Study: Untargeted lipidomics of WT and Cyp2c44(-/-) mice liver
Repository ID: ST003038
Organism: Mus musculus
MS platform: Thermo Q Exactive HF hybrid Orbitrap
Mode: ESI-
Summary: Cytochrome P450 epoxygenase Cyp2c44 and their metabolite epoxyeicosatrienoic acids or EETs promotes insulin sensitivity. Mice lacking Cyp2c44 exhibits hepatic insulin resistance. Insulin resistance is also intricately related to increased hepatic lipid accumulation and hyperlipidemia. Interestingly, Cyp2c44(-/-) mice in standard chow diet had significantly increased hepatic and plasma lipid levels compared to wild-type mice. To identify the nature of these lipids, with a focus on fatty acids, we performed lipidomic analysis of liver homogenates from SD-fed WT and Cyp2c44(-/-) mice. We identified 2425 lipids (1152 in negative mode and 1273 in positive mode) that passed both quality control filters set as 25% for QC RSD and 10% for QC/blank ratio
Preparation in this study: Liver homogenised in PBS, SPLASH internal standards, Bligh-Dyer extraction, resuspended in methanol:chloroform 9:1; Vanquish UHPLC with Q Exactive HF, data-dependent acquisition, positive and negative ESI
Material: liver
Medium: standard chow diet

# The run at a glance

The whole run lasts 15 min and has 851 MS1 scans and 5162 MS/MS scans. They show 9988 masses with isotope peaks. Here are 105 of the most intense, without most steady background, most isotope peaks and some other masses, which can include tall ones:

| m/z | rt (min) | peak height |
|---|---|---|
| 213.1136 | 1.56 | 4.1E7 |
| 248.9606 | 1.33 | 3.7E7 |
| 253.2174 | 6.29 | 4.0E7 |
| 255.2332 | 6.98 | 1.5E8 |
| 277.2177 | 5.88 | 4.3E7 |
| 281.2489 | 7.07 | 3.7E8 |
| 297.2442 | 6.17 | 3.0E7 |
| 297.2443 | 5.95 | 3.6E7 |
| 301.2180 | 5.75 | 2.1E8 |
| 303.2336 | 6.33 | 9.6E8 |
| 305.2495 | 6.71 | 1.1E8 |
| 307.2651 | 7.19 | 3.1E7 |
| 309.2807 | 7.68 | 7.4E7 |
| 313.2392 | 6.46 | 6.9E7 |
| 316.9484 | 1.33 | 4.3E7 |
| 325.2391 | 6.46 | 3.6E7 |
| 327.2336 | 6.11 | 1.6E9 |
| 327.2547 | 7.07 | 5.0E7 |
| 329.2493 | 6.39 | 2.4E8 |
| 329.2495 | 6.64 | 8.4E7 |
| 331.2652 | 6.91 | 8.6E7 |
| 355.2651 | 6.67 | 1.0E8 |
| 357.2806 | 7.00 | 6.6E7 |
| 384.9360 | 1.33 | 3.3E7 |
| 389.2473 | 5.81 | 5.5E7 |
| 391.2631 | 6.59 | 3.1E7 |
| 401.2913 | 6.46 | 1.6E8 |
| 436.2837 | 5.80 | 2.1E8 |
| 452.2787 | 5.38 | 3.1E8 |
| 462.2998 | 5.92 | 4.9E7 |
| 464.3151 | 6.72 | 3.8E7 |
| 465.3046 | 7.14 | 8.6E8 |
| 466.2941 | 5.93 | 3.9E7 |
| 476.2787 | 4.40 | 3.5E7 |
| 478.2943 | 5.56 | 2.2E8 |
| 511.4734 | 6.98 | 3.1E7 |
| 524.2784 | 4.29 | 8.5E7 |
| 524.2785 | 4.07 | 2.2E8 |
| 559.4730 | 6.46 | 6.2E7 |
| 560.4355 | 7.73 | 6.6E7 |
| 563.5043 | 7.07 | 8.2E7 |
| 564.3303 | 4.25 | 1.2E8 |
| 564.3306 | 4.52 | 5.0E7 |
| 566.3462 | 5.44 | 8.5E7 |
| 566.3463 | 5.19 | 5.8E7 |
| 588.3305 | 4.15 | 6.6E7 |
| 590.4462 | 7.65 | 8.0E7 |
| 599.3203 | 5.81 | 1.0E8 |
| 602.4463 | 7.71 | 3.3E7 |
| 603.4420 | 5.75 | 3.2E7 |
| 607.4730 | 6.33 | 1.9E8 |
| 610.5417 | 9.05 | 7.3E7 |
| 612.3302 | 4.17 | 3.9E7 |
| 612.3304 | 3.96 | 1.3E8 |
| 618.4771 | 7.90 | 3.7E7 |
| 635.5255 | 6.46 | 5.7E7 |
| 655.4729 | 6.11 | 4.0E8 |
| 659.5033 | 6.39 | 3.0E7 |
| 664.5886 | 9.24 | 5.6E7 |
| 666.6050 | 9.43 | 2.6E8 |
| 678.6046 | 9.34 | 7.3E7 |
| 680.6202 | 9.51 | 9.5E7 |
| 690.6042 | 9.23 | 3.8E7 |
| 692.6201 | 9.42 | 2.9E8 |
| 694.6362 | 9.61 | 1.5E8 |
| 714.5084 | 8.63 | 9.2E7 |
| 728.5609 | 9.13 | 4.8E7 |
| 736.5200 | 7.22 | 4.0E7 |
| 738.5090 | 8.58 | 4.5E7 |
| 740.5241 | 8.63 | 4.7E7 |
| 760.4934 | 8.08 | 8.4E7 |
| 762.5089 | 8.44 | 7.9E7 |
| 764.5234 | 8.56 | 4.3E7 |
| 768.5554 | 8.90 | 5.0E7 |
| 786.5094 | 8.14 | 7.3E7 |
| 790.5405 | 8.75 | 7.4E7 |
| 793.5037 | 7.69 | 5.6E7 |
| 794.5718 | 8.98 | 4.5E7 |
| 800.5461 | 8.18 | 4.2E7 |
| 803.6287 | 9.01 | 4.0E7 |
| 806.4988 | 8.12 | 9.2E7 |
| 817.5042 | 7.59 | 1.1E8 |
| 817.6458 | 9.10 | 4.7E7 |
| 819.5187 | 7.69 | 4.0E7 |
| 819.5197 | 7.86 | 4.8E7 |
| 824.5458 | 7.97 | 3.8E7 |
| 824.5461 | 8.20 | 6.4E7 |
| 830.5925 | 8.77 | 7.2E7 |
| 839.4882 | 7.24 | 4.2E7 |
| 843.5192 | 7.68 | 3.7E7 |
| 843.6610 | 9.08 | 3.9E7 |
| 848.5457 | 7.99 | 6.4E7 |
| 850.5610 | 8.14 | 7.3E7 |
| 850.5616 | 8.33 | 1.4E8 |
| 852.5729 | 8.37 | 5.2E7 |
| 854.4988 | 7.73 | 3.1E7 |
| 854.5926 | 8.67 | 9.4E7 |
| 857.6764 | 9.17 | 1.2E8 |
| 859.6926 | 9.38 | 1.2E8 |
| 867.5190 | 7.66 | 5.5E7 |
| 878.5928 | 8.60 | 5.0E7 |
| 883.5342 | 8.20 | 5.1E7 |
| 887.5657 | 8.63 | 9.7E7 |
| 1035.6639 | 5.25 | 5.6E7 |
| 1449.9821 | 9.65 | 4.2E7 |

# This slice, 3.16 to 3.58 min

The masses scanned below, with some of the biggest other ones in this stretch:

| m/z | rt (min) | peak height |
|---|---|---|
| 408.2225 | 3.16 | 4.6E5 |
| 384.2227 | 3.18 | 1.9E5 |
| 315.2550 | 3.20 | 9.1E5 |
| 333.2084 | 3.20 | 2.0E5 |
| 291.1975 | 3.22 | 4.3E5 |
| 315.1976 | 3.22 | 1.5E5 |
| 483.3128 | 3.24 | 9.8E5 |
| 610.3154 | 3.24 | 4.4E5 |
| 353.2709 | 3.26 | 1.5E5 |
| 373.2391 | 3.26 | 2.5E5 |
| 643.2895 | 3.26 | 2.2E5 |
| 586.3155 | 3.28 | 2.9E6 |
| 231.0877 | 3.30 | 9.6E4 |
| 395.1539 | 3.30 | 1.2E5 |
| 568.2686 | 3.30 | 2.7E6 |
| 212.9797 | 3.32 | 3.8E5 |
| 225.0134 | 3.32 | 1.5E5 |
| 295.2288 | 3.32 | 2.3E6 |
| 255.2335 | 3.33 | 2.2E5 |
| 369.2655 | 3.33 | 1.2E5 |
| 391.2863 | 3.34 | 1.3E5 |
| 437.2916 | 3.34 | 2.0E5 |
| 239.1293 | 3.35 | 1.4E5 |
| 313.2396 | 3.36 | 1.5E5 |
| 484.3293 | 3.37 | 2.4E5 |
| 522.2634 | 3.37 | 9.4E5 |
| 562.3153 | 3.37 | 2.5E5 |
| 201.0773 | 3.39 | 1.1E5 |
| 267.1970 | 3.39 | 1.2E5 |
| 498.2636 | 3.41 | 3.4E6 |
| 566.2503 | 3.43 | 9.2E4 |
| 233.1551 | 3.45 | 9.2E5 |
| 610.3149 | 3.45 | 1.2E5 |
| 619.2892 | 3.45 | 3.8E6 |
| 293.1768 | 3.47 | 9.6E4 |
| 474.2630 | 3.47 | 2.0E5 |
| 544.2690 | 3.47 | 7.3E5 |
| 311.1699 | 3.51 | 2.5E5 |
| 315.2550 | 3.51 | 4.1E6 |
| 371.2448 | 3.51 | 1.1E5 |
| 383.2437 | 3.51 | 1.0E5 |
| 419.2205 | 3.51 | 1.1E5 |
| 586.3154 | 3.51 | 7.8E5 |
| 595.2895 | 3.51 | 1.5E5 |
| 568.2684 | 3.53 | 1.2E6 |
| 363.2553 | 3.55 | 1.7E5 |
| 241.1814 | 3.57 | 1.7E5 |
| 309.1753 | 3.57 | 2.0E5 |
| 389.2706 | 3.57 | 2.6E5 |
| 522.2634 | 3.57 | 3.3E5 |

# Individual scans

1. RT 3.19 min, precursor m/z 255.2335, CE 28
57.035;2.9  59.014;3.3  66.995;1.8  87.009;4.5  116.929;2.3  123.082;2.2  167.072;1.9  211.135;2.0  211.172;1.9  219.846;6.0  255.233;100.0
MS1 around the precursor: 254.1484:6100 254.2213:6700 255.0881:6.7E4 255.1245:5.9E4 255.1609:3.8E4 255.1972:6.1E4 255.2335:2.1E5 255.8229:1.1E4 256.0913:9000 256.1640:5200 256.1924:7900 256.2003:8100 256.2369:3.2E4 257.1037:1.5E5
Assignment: The ion is C16H31O2-. May be an in-source fragment. The spectrum may be mixed.

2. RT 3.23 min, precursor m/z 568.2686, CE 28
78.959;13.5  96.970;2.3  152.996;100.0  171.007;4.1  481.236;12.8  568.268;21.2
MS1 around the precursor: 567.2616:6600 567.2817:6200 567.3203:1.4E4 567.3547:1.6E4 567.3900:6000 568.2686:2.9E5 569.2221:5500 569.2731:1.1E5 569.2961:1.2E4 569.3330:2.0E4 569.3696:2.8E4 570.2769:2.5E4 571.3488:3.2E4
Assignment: A weak lead: LPS 22:6, C28H44NO9P, [M-H]-.
Fragment ions: 78.959: O3P- | 152.996: C3H6O5P- | 171.007: C3H8O6P- | 481.236: C25H38O7P- | 568.268: precursor

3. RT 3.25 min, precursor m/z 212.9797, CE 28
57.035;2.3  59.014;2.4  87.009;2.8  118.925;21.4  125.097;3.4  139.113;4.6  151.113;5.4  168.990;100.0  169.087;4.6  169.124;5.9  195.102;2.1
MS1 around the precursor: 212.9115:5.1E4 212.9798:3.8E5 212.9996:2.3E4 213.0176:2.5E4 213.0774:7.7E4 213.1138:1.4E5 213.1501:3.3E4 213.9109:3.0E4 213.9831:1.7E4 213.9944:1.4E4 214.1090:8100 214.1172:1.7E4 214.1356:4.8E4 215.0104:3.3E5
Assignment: [M-H]- of C4HF7O2; probably PFBA, O=C(O)C(F)(F)C(F)(F)C(F)(F)F or a near isomer. Likely class: Alkyl halides.
Chance of each structure for C4HF7O2 [M-H]-: PFBA, O=C(O)C(F)(F)C(F)(F)C(F)(F)F (48%) | none of these (52%)
Fragment ions: 168.990: C3F7-

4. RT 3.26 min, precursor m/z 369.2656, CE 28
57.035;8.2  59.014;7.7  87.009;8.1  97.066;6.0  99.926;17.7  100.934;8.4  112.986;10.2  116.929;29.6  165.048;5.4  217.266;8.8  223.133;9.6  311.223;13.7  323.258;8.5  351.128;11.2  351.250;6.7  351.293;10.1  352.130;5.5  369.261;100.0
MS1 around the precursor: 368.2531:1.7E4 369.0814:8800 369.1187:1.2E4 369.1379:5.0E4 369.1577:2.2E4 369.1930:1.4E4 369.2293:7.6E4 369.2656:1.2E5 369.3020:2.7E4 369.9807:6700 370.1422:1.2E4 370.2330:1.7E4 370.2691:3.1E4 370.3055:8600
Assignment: Low-mass fragments fit 87.009 C3H3O3-, 59.014 C2H3O2-, 57.035 C3H5O-. The spectrum may be mixed.

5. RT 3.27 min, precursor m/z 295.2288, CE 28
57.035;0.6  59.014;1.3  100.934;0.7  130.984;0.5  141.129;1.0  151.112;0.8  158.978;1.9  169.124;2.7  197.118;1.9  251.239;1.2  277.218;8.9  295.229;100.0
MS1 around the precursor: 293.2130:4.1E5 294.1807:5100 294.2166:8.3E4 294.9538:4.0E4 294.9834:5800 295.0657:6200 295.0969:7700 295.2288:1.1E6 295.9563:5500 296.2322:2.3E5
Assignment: The ion is C18H31O3-. Likely class: Fatty Acyls.
Fragment ions: 57.035: C3H5O- | 59.014: C2H3O2- | 141.129: C9H17O- | 151.112: C10H15O- | 169.124: C10H17O2- | 197.118: C11H17O3- | 251.239: C17H31O- | 277.218: C18H29O2- | 295.229: precursor

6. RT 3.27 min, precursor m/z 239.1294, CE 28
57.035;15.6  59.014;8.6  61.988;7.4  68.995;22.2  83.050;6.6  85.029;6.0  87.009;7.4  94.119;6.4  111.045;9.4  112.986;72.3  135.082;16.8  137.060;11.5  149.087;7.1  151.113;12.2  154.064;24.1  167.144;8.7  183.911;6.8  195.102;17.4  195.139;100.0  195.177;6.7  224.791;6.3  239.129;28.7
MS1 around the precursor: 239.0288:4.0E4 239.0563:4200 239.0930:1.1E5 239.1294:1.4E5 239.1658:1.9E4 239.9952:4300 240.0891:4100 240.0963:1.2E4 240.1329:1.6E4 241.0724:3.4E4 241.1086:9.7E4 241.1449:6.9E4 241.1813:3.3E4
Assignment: Best ion formula, uncertain: C13H19O4-. The spectrum may be mixed.
Fragment ions: 57.035: C3H5O- | 59.014: C2H3O2- | 83.050: C5H7O- | 85.029: C4H5O2- | 87.009: C3H3O3- | 111.045: C6H7O2- | 135.082: C9H11O- | 137.060: C8H9O2- | 151.113: C10H15O- | 154.064: C8H10O3-• | 167.144: C11H19O- | 195.102: C11H15O3- | 195.139: C12H19O2- | 239.129: precursor

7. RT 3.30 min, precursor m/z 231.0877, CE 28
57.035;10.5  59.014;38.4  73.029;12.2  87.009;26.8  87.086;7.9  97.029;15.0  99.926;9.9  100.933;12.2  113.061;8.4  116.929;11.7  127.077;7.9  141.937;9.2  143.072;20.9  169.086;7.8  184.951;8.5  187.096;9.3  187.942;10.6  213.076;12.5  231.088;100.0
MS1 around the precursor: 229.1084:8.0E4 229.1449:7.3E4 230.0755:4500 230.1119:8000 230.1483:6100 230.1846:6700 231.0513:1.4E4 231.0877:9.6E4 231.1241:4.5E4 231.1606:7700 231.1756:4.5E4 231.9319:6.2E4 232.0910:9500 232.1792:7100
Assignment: The ion is C10H15O6-.
Fragment ions: 57.035: C3H5O- | 59.014: C2H3O2- | 73.029: C3H5O2- | 87.009: C3H3O3- | 97.029: C5H5O2- | 113.061: C6H9O2- | 127.077: C7H11O2- | 143.072: C7H11O3- | 169.086: C9H13O3- | 231.088: precursor

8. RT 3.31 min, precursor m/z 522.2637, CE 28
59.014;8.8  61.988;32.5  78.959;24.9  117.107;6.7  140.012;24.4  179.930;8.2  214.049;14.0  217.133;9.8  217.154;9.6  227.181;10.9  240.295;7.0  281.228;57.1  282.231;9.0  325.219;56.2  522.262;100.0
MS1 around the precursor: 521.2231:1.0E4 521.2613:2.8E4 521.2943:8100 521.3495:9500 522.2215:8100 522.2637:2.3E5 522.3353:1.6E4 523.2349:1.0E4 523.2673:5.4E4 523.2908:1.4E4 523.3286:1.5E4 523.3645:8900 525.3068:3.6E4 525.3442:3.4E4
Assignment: The ion is C27H41NO7P-. Likely class: Glycerophospholipids.
Fragment ions: 59.014: C2H3O2- | 78.959: O3P- | 140.012: C2H7NO4P- | 214.049: C5H13NO6P- | 227.181: C17H23- | 281.228: C21H29- | 325.219: C22H29O2- | 522.262: precursor

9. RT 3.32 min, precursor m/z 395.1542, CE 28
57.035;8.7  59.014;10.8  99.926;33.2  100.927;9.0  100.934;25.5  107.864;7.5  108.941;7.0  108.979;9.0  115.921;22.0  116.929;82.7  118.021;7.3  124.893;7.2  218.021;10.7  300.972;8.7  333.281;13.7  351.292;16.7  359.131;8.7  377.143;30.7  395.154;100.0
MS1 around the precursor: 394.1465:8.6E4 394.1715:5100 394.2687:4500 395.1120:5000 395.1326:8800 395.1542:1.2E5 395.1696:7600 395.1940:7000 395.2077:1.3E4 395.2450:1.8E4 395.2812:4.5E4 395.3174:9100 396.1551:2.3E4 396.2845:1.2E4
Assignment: Losses from the precursor: H2O to 377.143. Low-mass fragments fit 59.014 C2H3O2-, 57.035 C3H5O-.

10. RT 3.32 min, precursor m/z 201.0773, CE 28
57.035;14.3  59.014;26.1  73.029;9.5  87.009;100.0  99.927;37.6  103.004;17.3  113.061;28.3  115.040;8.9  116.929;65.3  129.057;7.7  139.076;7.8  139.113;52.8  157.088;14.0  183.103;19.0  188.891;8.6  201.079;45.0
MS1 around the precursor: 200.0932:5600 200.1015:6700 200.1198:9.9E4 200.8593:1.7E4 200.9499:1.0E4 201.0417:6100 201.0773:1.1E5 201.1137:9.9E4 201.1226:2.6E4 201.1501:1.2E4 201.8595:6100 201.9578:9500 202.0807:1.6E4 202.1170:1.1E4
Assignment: Best ion formula, uncertain: C9H13O5-. The call may need more than this one scan. The spectrum may be mixed.
Fragment ions: 57.035: C3H5O- | 59.014: C2H3O2- | 73.029: C3H5O2- | 87.009: C3H3O3- | 103.004: C3H3O4- | 113.061: C6H9O2- | 115.040: C5H7O3- | 129.057: C6H9O3- | 139.076: C8H11O2- | 157.088: C8H13O3- | 201.079: precursor

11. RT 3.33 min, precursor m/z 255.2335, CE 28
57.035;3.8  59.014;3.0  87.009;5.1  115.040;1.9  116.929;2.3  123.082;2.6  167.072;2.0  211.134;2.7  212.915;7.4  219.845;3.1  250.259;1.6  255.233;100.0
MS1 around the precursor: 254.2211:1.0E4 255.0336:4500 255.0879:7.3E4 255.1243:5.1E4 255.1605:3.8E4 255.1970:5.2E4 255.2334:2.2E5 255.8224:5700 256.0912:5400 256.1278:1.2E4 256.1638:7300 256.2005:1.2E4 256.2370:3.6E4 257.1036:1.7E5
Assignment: The ion is C16H31O2-. The spectrum may be mixed.

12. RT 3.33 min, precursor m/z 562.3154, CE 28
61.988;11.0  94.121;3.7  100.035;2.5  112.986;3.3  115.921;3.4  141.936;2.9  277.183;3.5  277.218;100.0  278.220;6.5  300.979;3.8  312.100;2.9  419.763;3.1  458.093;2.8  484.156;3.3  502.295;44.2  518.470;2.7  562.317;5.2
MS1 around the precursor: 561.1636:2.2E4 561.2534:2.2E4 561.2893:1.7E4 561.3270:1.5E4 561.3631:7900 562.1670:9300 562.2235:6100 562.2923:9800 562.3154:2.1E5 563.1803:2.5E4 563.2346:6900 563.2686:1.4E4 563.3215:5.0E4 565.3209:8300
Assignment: LPC 18:3, C26H48NO7P, [M+HCOO]-; lysophosphatidylcholine by its class-specific fragments.
Fragment ions: 277.218: C18H29O2- | 502.295: C25H45NO7P- | 562.317: precursor

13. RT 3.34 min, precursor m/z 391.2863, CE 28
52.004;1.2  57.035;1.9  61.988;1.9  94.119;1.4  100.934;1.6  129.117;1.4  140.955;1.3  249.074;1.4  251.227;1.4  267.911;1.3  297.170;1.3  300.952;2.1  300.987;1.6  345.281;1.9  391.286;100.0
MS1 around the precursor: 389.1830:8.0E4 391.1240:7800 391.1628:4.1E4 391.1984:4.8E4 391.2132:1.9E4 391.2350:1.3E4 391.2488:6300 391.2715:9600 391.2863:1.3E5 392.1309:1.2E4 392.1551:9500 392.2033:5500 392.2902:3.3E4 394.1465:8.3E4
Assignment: The ion is C24H39O4-. The spectrum may be mixed.

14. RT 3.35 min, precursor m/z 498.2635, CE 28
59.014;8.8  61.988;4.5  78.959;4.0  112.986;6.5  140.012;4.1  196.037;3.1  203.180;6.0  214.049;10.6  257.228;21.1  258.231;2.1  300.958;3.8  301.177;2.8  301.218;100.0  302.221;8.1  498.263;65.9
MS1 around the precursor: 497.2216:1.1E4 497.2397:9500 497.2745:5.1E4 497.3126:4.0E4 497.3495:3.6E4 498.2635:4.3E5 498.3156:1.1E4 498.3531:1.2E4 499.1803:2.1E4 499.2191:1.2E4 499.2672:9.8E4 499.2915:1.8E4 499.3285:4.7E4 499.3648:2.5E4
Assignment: LPE 20:5, C25H42NO7P, [M-H]-; lysophosphatidylethanolamine by its class-specific fragments.
Fragment ions: 59.014: C2H3O2- | 78.959: O3P- | 140.012: C2H7NO4P- | 203.180: C15H23- | 214.049: C5H13NO6P- | 257.228: C19H29- | 301.218: C20H29O2- | 498.263: precursor

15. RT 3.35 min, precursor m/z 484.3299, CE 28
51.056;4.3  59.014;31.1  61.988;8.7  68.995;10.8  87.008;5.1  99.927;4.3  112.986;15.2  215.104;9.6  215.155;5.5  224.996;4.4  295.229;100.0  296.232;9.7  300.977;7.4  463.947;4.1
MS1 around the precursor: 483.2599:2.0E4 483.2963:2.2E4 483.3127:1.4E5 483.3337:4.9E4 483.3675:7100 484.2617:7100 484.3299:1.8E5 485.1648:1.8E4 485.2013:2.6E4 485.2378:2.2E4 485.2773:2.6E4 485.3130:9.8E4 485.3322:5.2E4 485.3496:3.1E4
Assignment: Best ion formula, uncertain: C26H46NO7-.
Fragment ions: 59.014: C2H3O2- | 87.008: C3H3O3- | 295.229: C18H31O3-

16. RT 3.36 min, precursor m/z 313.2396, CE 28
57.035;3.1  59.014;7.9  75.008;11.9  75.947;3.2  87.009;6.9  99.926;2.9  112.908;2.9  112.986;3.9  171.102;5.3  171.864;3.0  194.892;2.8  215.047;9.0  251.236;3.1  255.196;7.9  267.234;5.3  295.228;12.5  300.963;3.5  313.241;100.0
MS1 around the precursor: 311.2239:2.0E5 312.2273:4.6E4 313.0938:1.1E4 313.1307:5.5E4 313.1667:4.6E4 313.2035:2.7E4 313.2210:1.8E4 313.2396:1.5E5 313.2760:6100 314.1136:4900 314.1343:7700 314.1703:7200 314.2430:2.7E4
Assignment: Losses from the precursor: H2O to 295.228, CH2O2 to 267.234. Low-mass fragments fit 87.009 C3H3O3-, 59.014 C2H3O2-, 57.035 C3H5O-. The spectrum may be mixed.

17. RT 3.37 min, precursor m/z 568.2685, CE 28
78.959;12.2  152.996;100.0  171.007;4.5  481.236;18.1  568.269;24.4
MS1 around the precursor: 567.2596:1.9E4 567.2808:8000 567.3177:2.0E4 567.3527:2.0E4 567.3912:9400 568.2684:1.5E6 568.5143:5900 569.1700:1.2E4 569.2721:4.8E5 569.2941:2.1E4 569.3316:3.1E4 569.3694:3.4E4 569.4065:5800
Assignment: The ion is C28H43NO9P-. Likely class: Glycerophospholipids.
Fragment ions: 78.959: O3P- | 152.996: C3H6O5P- | 171.007: C3H8O6P- | 481.236: C25H38O7P- | 568.269: precursor

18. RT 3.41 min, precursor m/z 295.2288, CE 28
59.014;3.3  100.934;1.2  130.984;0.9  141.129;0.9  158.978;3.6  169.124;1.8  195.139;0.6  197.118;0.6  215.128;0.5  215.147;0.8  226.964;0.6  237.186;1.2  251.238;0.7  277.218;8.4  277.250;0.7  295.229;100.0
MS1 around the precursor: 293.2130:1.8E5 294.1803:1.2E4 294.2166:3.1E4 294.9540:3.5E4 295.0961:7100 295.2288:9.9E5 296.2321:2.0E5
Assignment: The ion is C18H31O3-. Likely class: Fatty Acyls.
Fragment ions: 59.014: C2H3O2- | 141.129: C9H17O- | 169.124: C10H17O2- | 195.139: C12H19O2- | 197.118: C11H17O3- | 237.186: C15H25O2- | 251.238: C17H31O- | 277.218: C18H29O2- | 295.229: precursor

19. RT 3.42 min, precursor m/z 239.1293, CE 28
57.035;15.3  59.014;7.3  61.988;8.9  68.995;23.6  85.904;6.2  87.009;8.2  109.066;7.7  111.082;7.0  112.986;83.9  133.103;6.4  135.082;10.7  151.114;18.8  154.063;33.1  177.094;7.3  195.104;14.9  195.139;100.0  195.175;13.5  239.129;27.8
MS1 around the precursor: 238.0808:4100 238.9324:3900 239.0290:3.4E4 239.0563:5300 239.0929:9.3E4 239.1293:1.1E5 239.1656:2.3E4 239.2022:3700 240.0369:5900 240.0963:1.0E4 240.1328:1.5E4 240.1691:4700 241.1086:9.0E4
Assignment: Best ion formula, uncertain: C13H19O4-. The spectrum may be mixed.
Fragment ions: 57.035: C3H5O- | 59.014: C2H3O2- | 87.009: C3H3O3- | 109.066: C7H9O- | 111.082: C7H11O- | 133.103: C10H13- | 135.082: C9H11O- | 151.114: C10H15O- | 154.063: C8H10O3-• | 195.139: C12H19O2- | 239.129: precursor

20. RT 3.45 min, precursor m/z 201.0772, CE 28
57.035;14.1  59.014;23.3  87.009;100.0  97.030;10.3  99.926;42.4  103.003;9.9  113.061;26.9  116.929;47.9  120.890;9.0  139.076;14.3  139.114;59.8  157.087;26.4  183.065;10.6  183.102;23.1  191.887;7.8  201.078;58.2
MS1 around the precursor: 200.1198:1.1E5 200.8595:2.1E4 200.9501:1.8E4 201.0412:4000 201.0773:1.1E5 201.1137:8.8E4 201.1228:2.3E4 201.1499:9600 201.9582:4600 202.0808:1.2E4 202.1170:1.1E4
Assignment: Best ion formula, uncertain: C9H13O5-. The call may need more than this one scan. The spectrum may be mixed.
Fragment ions: 57.035: C3H5O- | 59.014: C2H3O2- | 87.009: C3H3O3- | 97.030: C5H5O2- | 103.003: C3H3O4- | 113.061: C6H9O2- | 139.076: C8H11O2- | 157.087: C8H13O3- | 201.078: precursor

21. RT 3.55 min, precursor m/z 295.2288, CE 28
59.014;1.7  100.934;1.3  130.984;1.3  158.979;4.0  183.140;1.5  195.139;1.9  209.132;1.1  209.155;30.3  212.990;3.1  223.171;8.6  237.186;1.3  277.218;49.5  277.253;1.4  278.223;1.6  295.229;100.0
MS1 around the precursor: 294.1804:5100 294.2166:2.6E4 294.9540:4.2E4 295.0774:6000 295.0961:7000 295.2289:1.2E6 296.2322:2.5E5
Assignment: The ion is C18H31O3-. Likely class: Fatty Acyls.
Fragment ions: 209.155: C13H21O2- | 223.171: C14H23O2- | 277.218: C18H29O2- | 295.229: precursor

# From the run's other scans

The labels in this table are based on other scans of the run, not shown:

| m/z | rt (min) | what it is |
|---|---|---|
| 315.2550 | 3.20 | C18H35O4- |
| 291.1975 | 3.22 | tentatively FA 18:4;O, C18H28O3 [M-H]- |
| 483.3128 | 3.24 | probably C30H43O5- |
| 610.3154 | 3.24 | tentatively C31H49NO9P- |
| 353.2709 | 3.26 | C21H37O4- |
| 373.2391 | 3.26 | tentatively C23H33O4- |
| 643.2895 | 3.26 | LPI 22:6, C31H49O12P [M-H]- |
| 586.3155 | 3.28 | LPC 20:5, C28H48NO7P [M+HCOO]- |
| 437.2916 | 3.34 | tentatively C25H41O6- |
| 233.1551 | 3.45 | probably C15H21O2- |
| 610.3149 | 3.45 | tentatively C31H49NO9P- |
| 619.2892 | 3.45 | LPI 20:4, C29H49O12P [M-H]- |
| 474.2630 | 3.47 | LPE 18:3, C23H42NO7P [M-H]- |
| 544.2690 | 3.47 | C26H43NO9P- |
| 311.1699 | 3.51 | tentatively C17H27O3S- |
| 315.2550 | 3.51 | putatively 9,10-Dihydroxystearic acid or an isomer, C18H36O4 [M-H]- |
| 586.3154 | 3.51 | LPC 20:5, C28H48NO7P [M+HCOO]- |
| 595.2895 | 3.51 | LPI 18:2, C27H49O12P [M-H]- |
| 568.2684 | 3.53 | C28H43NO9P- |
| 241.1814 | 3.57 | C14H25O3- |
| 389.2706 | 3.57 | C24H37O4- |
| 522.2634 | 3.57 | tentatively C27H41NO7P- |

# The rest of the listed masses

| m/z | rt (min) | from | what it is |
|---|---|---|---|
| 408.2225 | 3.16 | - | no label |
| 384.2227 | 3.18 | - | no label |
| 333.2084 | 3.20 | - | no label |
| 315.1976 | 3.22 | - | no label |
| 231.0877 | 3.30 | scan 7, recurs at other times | C10H15O6- (perhaps background, or a peak's tail) |
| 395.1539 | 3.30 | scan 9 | no label |
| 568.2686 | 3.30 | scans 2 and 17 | tentatively LPS 22:6, C28H44NO9P [M-H]- |
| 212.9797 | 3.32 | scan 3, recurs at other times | likely PFBA or an isomer, C4HF7O2 [M-H]-, usually a lab contaminant (perhaps background, or a peak's tail) |
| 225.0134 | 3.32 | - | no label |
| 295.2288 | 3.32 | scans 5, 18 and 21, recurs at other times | C18H31O3- (perhaps background, or a peak's tail) |
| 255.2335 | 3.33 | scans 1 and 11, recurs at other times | probably C16H31O2- (the spectrum may be mixed) (perhaps background, or a peak's tail) |
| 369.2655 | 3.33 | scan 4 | no label |
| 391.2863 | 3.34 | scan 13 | probably C24H39O4- (the spectrum may be mixed) |
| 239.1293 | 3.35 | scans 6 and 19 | tentatively C13H19O4- (the spectrum may be mixed) |
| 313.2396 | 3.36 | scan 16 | no label |
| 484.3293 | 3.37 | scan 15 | tentatively C26H46NO7- |
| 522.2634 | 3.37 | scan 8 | C27H41NO7P- |
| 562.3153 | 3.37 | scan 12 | LPC 18:3, C26H48NO7P [M+HCOO]- |
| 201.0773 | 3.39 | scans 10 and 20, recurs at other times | tentatively C9H13O5- (the spectrum may be mixed) (perhaps background, or a peak's tail) |
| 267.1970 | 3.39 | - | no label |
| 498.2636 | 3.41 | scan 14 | LPE 20:5, C25H42NO7P [M-H]- |
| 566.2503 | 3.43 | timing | probably [M-H+HCOONa]- of the molecule that gives 498.2636 (LPE 20:5) |
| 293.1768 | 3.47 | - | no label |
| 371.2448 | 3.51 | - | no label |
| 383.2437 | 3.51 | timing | probably [M-H+HCOONa]- of the molecule that gives 315.2550 (putatively 9,10-Dihydroxystearic acid or an isomer) |
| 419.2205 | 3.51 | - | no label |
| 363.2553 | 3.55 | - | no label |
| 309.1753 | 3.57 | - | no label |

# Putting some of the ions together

- At 3.41 min, 2 masses probably come from one molecule, LPE 20:5 (C25H42NO7P): 498.2636 [M-H]- and 566.2503 [M-H+HCOONa]-.
- At 3.51 min, 2 masses probably come from one molecule, putatively 9,10-Dihydroxystearic acid or an isomer (C18H36O4): 315.2550 [M-H]- and 383.2437 [M-H+HCOONa]-.